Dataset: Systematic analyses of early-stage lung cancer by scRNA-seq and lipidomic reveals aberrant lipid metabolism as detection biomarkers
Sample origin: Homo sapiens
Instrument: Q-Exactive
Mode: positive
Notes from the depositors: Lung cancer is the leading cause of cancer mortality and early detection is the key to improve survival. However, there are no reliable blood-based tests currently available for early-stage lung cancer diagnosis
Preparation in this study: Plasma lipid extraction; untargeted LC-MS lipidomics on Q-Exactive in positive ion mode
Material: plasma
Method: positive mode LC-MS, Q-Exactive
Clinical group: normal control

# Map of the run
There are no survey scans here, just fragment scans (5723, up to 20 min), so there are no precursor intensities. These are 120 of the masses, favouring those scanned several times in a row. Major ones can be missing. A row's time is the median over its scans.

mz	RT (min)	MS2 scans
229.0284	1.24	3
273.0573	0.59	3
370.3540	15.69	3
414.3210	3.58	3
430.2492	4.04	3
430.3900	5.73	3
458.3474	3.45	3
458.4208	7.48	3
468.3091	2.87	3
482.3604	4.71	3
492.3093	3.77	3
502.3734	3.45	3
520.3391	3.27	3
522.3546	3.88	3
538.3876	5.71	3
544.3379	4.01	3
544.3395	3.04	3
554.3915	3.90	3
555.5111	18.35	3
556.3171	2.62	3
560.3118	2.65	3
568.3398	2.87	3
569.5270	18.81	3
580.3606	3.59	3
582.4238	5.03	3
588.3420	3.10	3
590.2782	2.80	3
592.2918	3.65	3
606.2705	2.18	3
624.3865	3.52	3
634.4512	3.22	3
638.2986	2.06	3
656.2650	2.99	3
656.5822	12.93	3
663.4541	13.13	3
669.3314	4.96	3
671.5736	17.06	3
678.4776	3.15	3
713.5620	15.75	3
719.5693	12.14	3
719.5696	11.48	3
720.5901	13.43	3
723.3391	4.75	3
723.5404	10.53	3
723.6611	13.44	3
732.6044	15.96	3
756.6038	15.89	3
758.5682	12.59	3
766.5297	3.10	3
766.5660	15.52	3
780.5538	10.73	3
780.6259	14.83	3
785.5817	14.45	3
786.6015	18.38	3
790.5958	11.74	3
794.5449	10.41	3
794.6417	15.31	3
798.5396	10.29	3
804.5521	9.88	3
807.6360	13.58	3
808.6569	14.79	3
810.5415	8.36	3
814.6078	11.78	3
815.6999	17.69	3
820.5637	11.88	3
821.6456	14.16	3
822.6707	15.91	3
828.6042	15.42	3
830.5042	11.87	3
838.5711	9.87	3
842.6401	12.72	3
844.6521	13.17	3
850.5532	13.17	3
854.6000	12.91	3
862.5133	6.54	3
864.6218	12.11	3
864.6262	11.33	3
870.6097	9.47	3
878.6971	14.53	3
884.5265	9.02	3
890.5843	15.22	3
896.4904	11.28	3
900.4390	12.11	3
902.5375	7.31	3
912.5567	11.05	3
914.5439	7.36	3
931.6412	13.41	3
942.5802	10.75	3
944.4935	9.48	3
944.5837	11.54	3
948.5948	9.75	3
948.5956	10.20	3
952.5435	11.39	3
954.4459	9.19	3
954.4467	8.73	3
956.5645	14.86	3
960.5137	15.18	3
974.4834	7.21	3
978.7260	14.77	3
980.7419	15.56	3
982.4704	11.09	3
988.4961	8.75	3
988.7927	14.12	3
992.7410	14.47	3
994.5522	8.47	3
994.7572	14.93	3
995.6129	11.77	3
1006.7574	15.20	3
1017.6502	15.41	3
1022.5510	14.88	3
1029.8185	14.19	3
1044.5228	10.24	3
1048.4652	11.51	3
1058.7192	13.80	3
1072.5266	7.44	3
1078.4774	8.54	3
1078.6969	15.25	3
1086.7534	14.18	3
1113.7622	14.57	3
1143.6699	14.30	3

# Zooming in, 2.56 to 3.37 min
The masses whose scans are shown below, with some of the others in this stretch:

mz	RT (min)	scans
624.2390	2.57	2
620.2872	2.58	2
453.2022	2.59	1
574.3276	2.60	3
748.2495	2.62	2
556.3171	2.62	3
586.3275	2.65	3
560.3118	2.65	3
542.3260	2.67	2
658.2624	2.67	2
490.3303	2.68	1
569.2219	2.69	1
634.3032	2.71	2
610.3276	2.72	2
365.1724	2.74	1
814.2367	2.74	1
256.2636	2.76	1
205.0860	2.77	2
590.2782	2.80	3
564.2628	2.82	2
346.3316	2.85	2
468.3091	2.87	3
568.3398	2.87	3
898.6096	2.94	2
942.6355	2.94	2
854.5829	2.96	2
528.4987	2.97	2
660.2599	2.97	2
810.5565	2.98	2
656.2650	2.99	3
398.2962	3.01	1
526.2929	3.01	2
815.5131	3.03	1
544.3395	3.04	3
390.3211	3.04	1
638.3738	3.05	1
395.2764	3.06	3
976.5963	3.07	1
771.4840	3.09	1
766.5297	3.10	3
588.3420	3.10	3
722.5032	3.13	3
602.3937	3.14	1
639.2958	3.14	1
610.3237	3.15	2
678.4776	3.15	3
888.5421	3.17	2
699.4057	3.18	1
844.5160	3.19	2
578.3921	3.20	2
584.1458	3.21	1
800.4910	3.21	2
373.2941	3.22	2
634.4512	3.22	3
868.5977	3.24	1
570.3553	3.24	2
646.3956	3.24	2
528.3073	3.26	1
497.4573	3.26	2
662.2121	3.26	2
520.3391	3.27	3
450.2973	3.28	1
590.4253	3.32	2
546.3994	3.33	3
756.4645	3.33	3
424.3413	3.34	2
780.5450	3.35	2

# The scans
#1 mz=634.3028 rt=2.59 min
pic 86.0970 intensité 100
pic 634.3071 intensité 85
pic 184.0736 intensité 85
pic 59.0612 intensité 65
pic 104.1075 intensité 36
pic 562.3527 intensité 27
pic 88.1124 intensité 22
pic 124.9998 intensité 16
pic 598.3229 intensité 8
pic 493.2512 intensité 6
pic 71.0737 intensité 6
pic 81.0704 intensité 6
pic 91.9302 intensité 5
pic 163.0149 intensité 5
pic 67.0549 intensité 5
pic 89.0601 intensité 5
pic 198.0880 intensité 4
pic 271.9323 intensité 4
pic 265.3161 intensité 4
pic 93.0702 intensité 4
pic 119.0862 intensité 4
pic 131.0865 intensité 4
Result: Fragments with one fitting formula: 104.1075 C5H14NO+, 88.1124 C5H14N+, 86.0970 C5H12N+, 81.0704 C6H9+, 67.0549 C5H7+, 59.0612 C2H7N2+.

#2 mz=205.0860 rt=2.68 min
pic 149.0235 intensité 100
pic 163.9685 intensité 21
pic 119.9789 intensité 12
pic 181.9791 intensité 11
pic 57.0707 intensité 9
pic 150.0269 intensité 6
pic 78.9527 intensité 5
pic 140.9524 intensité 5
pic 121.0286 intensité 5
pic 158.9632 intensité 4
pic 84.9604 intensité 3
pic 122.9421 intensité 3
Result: [M+H-H2O]+ of C12H14O4; a weak lead is Monobutyl phthalate, CCCCOC(=O)c1ccccc1C(=O)O or something close to it. Estimated probability 0.55. Class: Benzene and substituted derivatives.
Chance of each structure for C12H14O4 [M+H-H2O]+:
  Monobutyl phthalate, CCCCOC(=O)c1ccccc1C(=O)O, p=0.21
  other, p=0.79
Peaks:
  57.0707: C4H9+
  121.0286: C7H5O2+
  149.0235: C8H5O3+

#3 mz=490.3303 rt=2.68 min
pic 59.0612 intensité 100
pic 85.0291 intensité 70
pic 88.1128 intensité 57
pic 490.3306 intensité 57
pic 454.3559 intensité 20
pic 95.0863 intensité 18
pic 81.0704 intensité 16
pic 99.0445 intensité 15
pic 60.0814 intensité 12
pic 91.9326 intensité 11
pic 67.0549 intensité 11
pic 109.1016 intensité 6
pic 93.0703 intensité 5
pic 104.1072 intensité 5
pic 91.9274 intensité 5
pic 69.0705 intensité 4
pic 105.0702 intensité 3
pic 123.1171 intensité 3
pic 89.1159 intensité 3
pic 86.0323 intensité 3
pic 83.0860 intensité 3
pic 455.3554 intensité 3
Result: Mass differences fit HCl to 454.3559. Fragments with one fitting formula: 109.1016 C8H13+, 95.0863 C7H11+, 93.0703 C7H9+, 88.1128 C5H14N+, 85.0291 C4H5O2+, 81.0704 C6H9+, 67.0549 C5H7+, 60.0814 C3H10N+, 59.0612 C2H7N2+.

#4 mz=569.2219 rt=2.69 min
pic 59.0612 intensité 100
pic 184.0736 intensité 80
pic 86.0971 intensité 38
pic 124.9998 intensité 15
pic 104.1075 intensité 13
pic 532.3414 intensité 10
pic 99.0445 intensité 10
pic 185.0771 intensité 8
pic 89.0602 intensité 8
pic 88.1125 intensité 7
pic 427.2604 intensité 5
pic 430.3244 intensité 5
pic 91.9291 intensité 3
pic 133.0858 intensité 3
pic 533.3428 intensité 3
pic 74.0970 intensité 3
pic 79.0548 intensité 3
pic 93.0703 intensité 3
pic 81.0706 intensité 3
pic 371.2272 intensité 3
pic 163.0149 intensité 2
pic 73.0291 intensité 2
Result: Formula candidates: C22H37N2O15+ 0.10. Fragments with one fitting formula: 104.1075 C5H14NO+, 89.0602 C4H9O2+, 88.1125 C5H14N+, 86.0971 C5H12N+, 59.0612 C2H7N2+.

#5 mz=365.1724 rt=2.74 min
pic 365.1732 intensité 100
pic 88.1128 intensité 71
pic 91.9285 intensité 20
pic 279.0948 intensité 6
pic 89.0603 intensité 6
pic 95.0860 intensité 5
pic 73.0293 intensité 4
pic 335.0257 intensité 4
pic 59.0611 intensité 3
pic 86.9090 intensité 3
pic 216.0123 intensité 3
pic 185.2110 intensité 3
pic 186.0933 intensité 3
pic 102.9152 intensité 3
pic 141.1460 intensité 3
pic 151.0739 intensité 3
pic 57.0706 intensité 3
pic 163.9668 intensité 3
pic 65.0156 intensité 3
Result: Fragments with one fitting formula: 95.0860 C7H11+, 89.0603 C4H9O2+, 88.1128 C5H14N+, 73.0293 C3H5O2+.

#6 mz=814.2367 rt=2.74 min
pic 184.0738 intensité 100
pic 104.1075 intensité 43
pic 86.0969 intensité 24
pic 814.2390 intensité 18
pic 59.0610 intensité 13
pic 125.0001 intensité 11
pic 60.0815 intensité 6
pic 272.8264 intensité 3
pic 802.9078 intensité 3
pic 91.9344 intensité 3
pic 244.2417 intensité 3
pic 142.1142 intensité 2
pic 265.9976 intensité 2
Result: Fragments with one fitting formula: 104.1075 C5H14NO+, 86.0969 C5H12N+, 60.0815 C3H10N+, 59.0610 C2H7N2+.

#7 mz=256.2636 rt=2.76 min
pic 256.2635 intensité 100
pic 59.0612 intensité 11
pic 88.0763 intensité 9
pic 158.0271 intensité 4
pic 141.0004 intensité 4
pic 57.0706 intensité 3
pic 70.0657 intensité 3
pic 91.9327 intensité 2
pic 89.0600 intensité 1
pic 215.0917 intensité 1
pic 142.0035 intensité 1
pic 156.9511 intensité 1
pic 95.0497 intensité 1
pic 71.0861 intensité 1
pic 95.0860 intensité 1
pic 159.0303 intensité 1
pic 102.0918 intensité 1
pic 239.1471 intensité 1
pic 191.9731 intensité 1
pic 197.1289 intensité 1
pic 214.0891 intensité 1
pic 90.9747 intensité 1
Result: Likely formula C16H33NO ([M+H]+, ion C16H34NO+).

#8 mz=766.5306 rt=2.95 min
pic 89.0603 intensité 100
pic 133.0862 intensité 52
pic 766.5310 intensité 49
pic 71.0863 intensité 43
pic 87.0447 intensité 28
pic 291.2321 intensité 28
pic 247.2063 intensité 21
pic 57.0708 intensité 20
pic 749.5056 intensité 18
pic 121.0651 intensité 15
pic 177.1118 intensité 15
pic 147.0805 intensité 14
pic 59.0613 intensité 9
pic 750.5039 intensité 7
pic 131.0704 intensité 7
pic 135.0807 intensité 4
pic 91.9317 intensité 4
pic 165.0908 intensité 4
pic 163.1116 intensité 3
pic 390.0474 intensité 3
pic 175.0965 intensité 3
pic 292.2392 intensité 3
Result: [M+NH4]+ of C39H72O13; a weak lead is CCCCCCCCCc1ccc(OCCOCCOCCOCCOCCOCCOCCOCCOCCOCCOCCOCCO)cc1 or something close to it. Estimated probability 0.53. Class: Phenol ethers.
Chance of each structure for C39H72O13 [M+NH4]+:
  CCCCCCCCCc1ccc(OCCOCCOCCOCCOCCOCCOCCOCCOCCOCCOCCOCCO)cc1, p=0.34
  CCCCCCC(C)(C)c1ccc(OCCOCCOCCOCCOCCOCCOCCOCCOCCOCCOCCOCCO)cc1, p=0.10
  CCC(C)CCC(CC)c1ccc(OCCOCCOCCOCCOCCOCCOCCOCCOCCOCCOCCOCCO)cc1, p=0.06
  CCCCC(CCCC)c1ccc(OCCOCCOCCOCCOCCOCCOCCOCCOCCOCCOCCOCCO)cc1, p=0.03
  other, p=0.47
Peaks:
  57.0708: C4H9+
  71.0863: C5H11+
  87.0447: C4H7O2+
  89.0603: C4H9O2+
  121.0651: C8H9O+
  131.0704: C6H11O3+
  133.0862: C6H13O3+
  135.0807: C9H11O+
  147.0805: C10H11O+
  177.1118: C8H17O4+
  247.2063: C17H27O+
  291.2321: C19H31O2+
  749.5056: C39H73O13+
  750.5039: C38H72NO13+
  766.5310: C39H76NO13+ precursor

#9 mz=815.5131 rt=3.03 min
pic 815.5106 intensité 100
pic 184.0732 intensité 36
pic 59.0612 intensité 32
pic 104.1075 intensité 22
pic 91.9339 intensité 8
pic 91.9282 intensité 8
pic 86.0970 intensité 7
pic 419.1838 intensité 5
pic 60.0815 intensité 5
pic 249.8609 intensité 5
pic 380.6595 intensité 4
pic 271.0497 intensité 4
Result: Fragments with one fitting formula: 104.1075 C5H14NO+, 86.0970 C5H12N+, 60.0815 C3H10N+, 59.0612 C2H7N2+.

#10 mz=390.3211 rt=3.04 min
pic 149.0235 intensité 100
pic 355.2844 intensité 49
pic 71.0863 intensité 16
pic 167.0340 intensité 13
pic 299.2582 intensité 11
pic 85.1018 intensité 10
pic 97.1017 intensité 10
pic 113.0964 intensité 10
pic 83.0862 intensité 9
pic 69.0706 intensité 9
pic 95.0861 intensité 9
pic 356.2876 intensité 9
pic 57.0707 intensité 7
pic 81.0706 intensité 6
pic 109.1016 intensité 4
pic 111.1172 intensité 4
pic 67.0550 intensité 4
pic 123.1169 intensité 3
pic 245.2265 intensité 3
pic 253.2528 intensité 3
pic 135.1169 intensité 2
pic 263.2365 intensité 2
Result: Likely formula C21H40O5 ([M+NH4]+, ion C21H44NO5+).

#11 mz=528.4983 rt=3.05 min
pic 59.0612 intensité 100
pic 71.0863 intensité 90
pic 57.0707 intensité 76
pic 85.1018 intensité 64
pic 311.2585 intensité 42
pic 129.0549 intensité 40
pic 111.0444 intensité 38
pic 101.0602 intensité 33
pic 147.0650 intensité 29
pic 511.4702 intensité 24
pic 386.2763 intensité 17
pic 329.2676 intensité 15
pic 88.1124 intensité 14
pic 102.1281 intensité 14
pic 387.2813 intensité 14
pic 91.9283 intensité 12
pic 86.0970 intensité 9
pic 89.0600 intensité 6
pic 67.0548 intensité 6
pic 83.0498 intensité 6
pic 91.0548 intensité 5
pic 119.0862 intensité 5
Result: Likely formula C32H62O4 ([M+NH4]+, ion C32H66NO4+). Estimated probability 0.89. Class: Fatty Acyls.
Chance of each structure for C32H62O4 [M+NH4]+:
  bis(11-methyldodecyl) hexanedioate, CC(C)CCCCCCCCCCOC(=O)CCCCC(=O)OCCCCCCCCCCC(C)C, p=0.16
  ditridecyl hexanedioate, CCCCCCCCCCCCCOC(=O)CCCCC(=O)OCCCCCCCCCCCCC, p=0.12
  other, p=0.72
Peaks:
  57.0707: C4H9+
  67.0548: C5H7+
  71.0863: C5H11+
  83.0498: C5H7O+
  85.1018: C6H13+
  91.0548: C7H7+
  101.0602: C5H9O2+
  111.0444: C6H7O2+
  119.0862: C9H11+
  129.0549: C6H9O3+
  147.0650: C6H11O4+

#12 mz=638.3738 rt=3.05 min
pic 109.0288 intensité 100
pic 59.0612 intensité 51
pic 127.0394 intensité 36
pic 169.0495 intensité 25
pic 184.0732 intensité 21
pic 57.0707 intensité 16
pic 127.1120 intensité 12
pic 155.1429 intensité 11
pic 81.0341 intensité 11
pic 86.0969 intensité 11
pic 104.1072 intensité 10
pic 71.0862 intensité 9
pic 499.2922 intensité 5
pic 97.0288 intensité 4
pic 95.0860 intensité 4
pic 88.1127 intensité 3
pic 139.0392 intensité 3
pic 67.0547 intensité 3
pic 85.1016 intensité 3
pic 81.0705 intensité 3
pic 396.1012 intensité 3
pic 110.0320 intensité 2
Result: Likely formula C30H52O13 ([M+NH4]+, ion C30H56NO13+). Estimated probability 0.99.
Chance of each structure for C30H52O13 [M+NH4]+:
  CCCCCCCC(=O)OC1C(OCC(O)C(O)CO)OC(COC(C)=O)C(OC(C)=O)C1OC(=O)CCCCCCC, p=0.24
  CCCCCCCCCCCC(=O)OC1C(OC(C)=O)C(COC(C)=O)OC(OCC(O)C(O)CO)C1OC(=O)CCC, p=0.08
  CCCCCCCCCC(=O)OC1C(OCC(O)C(O)CO)OC(COC(C)=O)C(OC(C)=O)C1OC(=O)CCCCC (in silico), p=0.04
  CCCCCCCCCCCCCC(=O)OC1C(OC(C)=O)C(COC(C)=O)OC(OCC(O)C(O)CO)C1OC(C)=O, p=0.03
  CCCCCCCCCC(=O)OC1C(OC(C)=O)C(COC(C)=O)OC(OCC(O)C(O)CO)C1OC(=O)CCCCC (in silico), p=0.03
  other, p=0.58
Peaks:
  57.0707: C4H9+
  71.0862: C5H11+
  81.0341: C5H5O+
  97.0288: C5H5O2+
  109.0288: C6H5O2+
  127.0394: C6H7O3+
  127.1120: C8H15O+
  155.1429: C10H19O+
  169.0495: C8H9O4+

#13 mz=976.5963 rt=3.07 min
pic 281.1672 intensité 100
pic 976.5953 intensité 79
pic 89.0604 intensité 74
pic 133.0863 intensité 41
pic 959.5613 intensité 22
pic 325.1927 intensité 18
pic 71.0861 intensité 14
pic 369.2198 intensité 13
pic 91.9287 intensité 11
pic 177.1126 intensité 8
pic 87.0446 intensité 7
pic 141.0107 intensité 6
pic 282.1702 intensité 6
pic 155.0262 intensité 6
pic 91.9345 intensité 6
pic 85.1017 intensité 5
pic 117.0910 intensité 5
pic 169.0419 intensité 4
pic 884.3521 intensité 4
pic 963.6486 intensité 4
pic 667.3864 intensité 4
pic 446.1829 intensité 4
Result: Fragments with one fitting formula: 89.0604 C4H9O2+, 87.0446 C4H7O2+, 85.1017 C6H13+, 71.0861 C5H11+.

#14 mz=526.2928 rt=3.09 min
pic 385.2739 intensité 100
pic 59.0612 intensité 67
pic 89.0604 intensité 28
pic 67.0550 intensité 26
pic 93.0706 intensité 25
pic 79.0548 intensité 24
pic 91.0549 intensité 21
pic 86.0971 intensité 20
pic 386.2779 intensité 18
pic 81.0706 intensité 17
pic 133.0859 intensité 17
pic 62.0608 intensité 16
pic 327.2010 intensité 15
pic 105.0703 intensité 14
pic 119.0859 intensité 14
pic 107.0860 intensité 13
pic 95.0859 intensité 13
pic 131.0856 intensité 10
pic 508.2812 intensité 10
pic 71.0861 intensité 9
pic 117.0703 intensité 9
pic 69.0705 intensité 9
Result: Ion formula C27H45NO7P+; adduct and structure open. Estimated probability 0.92. Class: Glycerophospholipids. This scan alone may not settle the call.
Peaks:
  62.0608: C2H8NO+
  67.0550: C5H7+
  69.0705: C5H9+
  71.0861: C5H11+
  79.0548: C6H7+
  81.0706: C6H9+
  86.0971: C5H12N+
  91.0549: C7H7+
  93.0706: C7H9+
  95.0859: C7H11+
  105.0703: C8H9+
  107.0860: C8H11+
  117.0703: C9H9+
  119.0859: C9H11+
  131.0856: C10H11+
  327.2010: C24H25N+•
  508.2812: C27H43NO6P+

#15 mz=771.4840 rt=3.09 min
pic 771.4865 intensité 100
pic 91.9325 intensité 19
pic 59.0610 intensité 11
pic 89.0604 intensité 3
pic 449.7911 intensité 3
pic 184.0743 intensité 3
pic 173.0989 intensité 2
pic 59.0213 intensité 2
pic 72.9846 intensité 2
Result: Comes out with scan 8, and together they fit one molecule, C39H72O13, as [M+NH4]+ there and [M+Na]+ here. So this ion is probably C39H72NaO13+.

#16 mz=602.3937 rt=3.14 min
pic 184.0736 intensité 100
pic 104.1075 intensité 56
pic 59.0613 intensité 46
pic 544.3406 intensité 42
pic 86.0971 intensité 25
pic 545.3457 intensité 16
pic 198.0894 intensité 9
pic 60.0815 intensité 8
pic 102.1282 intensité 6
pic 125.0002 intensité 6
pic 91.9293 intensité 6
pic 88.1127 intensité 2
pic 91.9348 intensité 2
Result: Fragments with one fitting formula: 104.1075 C5H14NO+, 102.1282 C6H16N+, 86.0971 C5H12N+, 60.0815 C3H10N+, 59.0613 C2H7N2+.

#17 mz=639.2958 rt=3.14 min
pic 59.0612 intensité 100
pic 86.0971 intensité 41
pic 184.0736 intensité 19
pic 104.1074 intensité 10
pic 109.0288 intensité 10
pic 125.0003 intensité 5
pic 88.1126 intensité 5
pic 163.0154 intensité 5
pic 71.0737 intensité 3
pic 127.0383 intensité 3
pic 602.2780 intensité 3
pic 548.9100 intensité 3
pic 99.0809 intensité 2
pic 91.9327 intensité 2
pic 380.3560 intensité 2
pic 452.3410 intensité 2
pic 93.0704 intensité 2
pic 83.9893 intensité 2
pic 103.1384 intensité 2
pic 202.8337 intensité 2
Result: Fragments with one fitting formula: 104.1074 C5H14NO+, 86.0971 C5H12N+, 59.0612 C2H7N2+.

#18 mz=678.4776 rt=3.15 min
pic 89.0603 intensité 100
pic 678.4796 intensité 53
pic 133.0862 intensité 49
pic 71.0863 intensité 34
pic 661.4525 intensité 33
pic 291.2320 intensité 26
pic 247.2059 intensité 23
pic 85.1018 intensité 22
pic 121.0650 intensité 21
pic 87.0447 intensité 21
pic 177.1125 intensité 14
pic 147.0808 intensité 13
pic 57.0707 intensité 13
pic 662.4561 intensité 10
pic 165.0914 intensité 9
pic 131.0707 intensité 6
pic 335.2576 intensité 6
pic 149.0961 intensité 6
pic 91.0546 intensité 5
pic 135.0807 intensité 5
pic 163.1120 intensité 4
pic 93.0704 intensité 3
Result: Likely formula C35H64O11 ([M+NH4]+, ion C35H68NO11+). Estimated probability 0.97. Class: Phenol ethers.
Chance of each structure for C35H64O11 [M+NH4]+:
  CCCCCCCCCc1ccc(OCCOCCOCCOCCOCCOCCOCCOCCOCCOCCO)cc1, p=0.29
  CCCCCCC(C)(C)c1ccc(OCCOCCOCCOCCOCCOCCOCCOCCOCCOCCO)cc1, p=0.14
  CC(C)C(C)CC(C)(C)c1ccc(OCCOCCOCCOCCOCCOCCOCCOCCOCCOCCO)cc1, p=0.06
  CC(C)CCCCCCc1ccc(OCCOCCOCCOCCOCCOCCOCCOCCOCCOCCO)cc1, p=0.03
  other, p=0.48
Peaks:
  57.0707: C4H9+
  71.0863: C5H11+
  85.1018: C6H13+
  87.0447: C4H7O2+
  89.0603: C4H9O2+
  91.0546: C7H7+
  121.0650: C8H9O+
  131.0707: C6H11O3+
  133.0862: C6H13O3+
  135.0807: C9H11O+
  147.0808: C10H11O+
  149.0961: C10H13O+
  165.0914: C10H13O2+
  177.1125: C8H17O4+
  247.2059: C17H27O+
  291.2320: C19H31O2+
  335.2576: C21H35O3+
  661.4525: C35H65O11+
  678.4796: C35H68NO11+ precursor

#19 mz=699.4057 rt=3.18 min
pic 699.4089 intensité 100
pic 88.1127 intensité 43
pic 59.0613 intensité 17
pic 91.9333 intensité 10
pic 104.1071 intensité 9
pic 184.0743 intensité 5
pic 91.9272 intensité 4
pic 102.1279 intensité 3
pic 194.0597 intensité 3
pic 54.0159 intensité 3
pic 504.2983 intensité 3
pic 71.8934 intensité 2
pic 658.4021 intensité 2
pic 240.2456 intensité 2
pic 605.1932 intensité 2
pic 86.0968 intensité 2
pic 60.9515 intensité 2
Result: Appears at about the same time as scan 18, and together they fit one molecule, C35H64O11, as [M+NH4]+ there and [M+K]+ here. So this ion is probably C35H64KO11+.

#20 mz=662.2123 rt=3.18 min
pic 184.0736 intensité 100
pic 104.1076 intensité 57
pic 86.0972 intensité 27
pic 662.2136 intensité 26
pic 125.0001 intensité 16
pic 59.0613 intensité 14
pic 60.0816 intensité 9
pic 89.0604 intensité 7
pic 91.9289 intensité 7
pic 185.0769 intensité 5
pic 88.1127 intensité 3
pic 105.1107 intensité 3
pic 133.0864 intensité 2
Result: Fragments with one fitting formula: 104.1076 C5H14NO+, 89.0604 C4H9O2+, 86.0972 C5H12N+, 60.0816 C3H10N+, 59.0613 C2H7N2+.

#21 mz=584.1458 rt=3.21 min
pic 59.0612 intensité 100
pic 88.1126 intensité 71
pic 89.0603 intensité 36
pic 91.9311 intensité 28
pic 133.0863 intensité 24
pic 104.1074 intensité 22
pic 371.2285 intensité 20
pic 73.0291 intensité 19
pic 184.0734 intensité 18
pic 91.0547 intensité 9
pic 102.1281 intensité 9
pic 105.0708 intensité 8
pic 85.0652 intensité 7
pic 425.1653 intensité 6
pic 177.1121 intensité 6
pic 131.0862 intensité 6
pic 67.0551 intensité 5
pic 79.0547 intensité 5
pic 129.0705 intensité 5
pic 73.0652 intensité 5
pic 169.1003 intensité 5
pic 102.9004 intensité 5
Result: Fragments with one fitting formula: 131.0862 C10H11+, 129.0705 C10H9+, 105.0708 C8H9+, 104.1074 C5H14NO+, 102.1281 C6H16N+, 91.0547 C7H7+, 89.0603 C4H9O2+, 88.1126 C5H14N+, 79.0547 C6H7+, 73.0291 C3H5O2+, 67.0551 C5H7+, 59.0612 C2H7N2+.

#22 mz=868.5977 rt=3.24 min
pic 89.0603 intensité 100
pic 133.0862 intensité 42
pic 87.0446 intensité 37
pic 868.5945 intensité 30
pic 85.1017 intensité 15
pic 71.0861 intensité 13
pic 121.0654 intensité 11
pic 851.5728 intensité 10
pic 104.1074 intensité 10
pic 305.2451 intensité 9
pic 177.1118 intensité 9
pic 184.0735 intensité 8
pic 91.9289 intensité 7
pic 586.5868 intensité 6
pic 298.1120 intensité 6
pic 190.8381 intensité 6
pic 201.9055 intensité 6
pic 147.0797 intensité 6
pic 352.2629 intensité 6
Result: Mass differences fit NH3 to 851.5728. Fragments with one fitting formula: 104.1074 C5H14NO+, 89.0603 C4H9O2+, 87.0446 C4H7O2+, 85.1017 C6H13+, 71.0861 C5H11+.

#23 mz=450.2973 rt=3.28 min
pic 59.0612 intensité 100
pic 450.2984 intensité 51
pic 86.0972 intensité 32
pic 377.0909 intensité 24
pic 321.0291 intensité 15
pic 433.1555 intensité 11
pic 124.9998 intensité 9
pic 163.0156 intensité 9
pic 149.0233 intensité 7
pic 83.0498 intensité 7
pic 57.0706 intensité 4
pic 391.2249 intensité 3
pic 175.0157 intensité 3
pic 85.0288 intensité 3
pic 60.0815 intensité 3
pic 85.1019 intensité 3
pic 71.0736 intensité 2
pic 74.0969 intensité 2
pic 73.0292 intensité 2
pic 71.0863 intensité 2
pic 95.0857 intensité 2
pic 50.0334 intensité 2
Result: Best ion formula, uncertain: C22H45NO6P+. Some main peaks are unassigned, so the spectrum may be mixed.

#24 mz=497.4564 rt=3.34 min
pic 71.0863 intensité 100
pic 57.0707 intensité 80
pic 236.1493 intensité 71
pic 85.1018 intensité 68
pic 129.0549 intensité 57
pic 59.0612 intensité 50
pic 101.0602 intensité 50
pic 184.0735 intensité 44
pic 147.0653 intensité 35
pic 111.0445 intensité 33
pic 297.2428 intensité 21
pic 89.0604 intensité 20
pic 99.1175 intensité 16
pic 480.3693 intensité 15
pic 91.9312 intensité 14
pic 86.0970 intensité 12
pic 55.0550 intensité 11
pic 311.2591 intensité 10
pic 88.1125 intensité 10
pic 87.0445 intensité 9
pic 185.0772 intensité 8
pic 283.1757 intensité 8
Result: Fragments with one fitting formula: 99.1175 C7H15+, 89.0604 C4H9O2+, 88.1125 C5H14N+, 87.0445 C4H7O2+, 86.0970 C5H12N+, 85.1018 C6H13+, 71.0863 C5H11+, 59.0612 C2H7N2+, 57.0707 C4H9+, 55.0550 C4H7+.

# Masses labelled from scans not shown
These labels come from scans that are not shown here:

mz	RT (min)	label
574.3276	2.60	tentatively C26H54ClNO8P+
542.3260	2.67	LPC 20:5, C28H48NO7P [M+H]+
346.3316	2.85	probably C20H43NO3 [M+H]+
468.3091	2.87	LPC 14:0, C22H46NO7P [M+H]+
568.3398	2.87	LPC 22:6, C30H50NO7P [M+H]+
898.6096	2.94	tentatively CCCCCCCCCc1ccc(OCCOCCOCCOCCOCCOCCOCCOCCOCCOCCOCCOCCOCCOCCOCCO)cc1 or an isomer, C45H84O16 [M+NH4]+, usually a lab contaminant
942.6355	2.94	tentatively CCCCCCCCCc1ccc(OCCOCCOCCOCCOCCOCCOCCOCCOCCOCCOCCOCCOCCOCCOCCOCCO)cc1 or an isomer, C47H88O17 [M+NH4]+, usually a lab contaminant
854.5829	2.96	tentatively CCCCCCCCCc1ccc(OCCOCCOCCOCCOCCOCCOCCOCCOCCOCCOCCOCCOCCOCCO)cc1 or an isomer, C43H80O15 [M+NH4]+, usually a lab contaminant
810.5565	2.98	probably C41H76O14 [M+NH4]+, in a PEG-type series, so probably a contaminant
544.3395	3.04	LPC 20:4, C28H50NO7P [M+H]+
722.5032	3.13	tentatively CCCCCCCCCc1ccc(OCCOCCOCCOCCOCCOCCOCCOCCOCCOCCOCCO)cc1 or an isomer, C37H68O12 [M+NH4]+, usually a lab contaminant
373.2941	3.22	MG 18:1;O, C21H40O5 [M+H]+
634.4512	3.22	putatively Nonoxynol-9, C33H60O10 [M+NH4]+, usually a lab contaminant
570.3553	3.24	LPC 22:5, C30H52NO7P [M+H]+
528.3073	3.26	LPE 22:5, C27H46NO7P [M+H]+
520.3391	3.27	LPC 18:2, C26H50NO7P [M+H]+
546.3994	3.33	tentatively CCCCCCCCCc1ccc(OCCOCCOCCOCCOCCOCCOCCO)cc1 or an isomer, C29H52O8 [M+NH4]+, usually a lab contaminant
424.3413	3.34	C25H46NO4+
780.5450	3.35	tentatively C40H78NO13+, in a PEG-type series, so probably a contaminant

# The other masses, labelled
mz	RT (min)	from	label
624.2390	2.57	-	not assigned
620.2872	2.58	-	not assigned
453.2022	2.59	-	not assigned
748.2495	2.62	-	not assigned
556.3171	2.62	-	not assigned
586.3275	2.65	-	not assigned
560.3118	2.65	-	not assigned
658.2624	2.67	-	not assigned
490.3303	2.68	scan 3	not assigned
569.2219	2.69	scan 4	not assigned
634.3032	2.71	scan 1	not assigned
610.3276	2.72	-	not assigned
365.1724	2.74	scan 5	not assigned
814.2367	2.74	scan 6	not assigned
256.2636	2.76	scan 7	probably C16H33NO [M+H]+
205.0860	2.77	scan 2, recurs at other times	tentatively Monobutyl phthalate or an isomer, C12H14O4 [M+H-H2O]+, usually a lab contaminant (perhaps background, or a peak's tail)
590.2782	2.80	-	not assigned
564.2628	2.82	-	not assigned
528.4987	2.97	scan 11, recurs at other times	probably C32H62O4 [M+NH4]+ (perhaps background, or a peak's tail)
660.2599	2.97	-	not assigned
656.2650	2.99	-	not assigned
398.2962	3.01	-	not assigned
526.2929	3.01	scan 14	probably C27H45NO7P+
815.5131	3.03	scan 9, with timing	probably [M+Na]+ of the molecule that gives 810.5565 (C41H76O14), in a PEG-type series, so probably a contaminant
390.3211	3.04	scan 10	probably C21H40O5 [M+NH4]+
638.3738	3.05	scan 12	probably C30H52O13 [M+NH4]+
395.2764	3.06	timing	probably [M+Na]+ of the molecule that gives 390.3211 (C21H40O5)
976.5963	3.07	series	probably a PEG-type polymer or detergent, in a series 44.026 Da apart in neutral mass
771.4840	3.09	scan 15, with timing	probably [M+Na]+ of the molecule that gives 766.5297 (C39H72O13), usually a lab contaminant
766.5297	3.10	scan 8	tentatively CCCCCCCCCc1ccc(OCCOCCOCCOCCOCCOCCOCCOCCOCCOCCOCCOCCO)cc1 or an isomer, C39H72O13 [M+NH4]+, usually a lab contaminant
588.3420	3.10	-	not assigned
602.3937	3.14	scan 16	not assigned
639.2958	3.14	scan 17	not assigned
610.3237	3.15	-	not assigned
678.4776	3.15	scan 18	probably C35H64O11 [M+NH4]+, in a PEG-type series, so probably a contaminant
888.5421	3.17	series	probably a PEG-type polymer or detergent, in a series 44.026 Da apart in neutral mass
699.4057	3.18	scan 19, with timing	probably [M+K]+ of the molecule that gives 678.4776 (C35H64O11), in a PEG-type series, so probably a contaminant
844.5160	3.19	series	probably a PEG-type polymer or detergent, in a series 44.026 Da apart in neutral mass
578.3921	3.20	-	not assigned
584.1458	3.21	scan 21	not assigned
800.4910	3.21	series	probably a PEG-type polymer or detergent, in a series 44.026 Da apart in neutral mass
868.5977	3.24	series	probably a PEG-type polymer or detergent, in a series 44.026 Da apart in neutral mass
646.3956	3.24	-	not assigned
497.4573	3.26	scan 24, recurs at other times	not assigned (perhaps background, or a peak's tail)
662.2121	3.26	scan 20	not assigned
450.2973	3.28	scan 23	tentatively C22H45NO6P+ (the spectrum may be mixed)
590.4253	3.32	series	probably a PEG-type polymer or detergent, in a series 44.026 Da apart in neutral mass
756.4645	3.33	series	probably a PEG-type polymer or detergent, in a series 44.026 Da apart in neutral mass

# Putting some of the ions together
- At 2.98 min, 2 masses probably come from one molecule, C41H76O14, in a PEG-type series, so probably a contaminant: 810.5565 [M+NH4]+ and 815.5131 [M+Na]+.
- At 3.04 min, 2 masses probably come from one molecule, C21H40O5: 390.3211 [M+NH4]+ and 395.2764 [M+Na]+.
- At 3.10 min, 2 masses probably come from one molecule, tentatively CCCCCCCCCc1ccc(OCCOCCOCCOCCOCCOCCOCCOCCOCCOCCOCCOCCO)cc1 or an isomer (C39H72O13), usually a lab contaminant: 766.5297 [M+NH4]+ and 771.4840 [M+Na]+.
- At 3.15 min, 2 masses probably come from one molecule, C35H64O11, in a PEG-type series, so probably a contaminant: 678.4776 [M+NH4]+ and 699.4057 [M+K]+.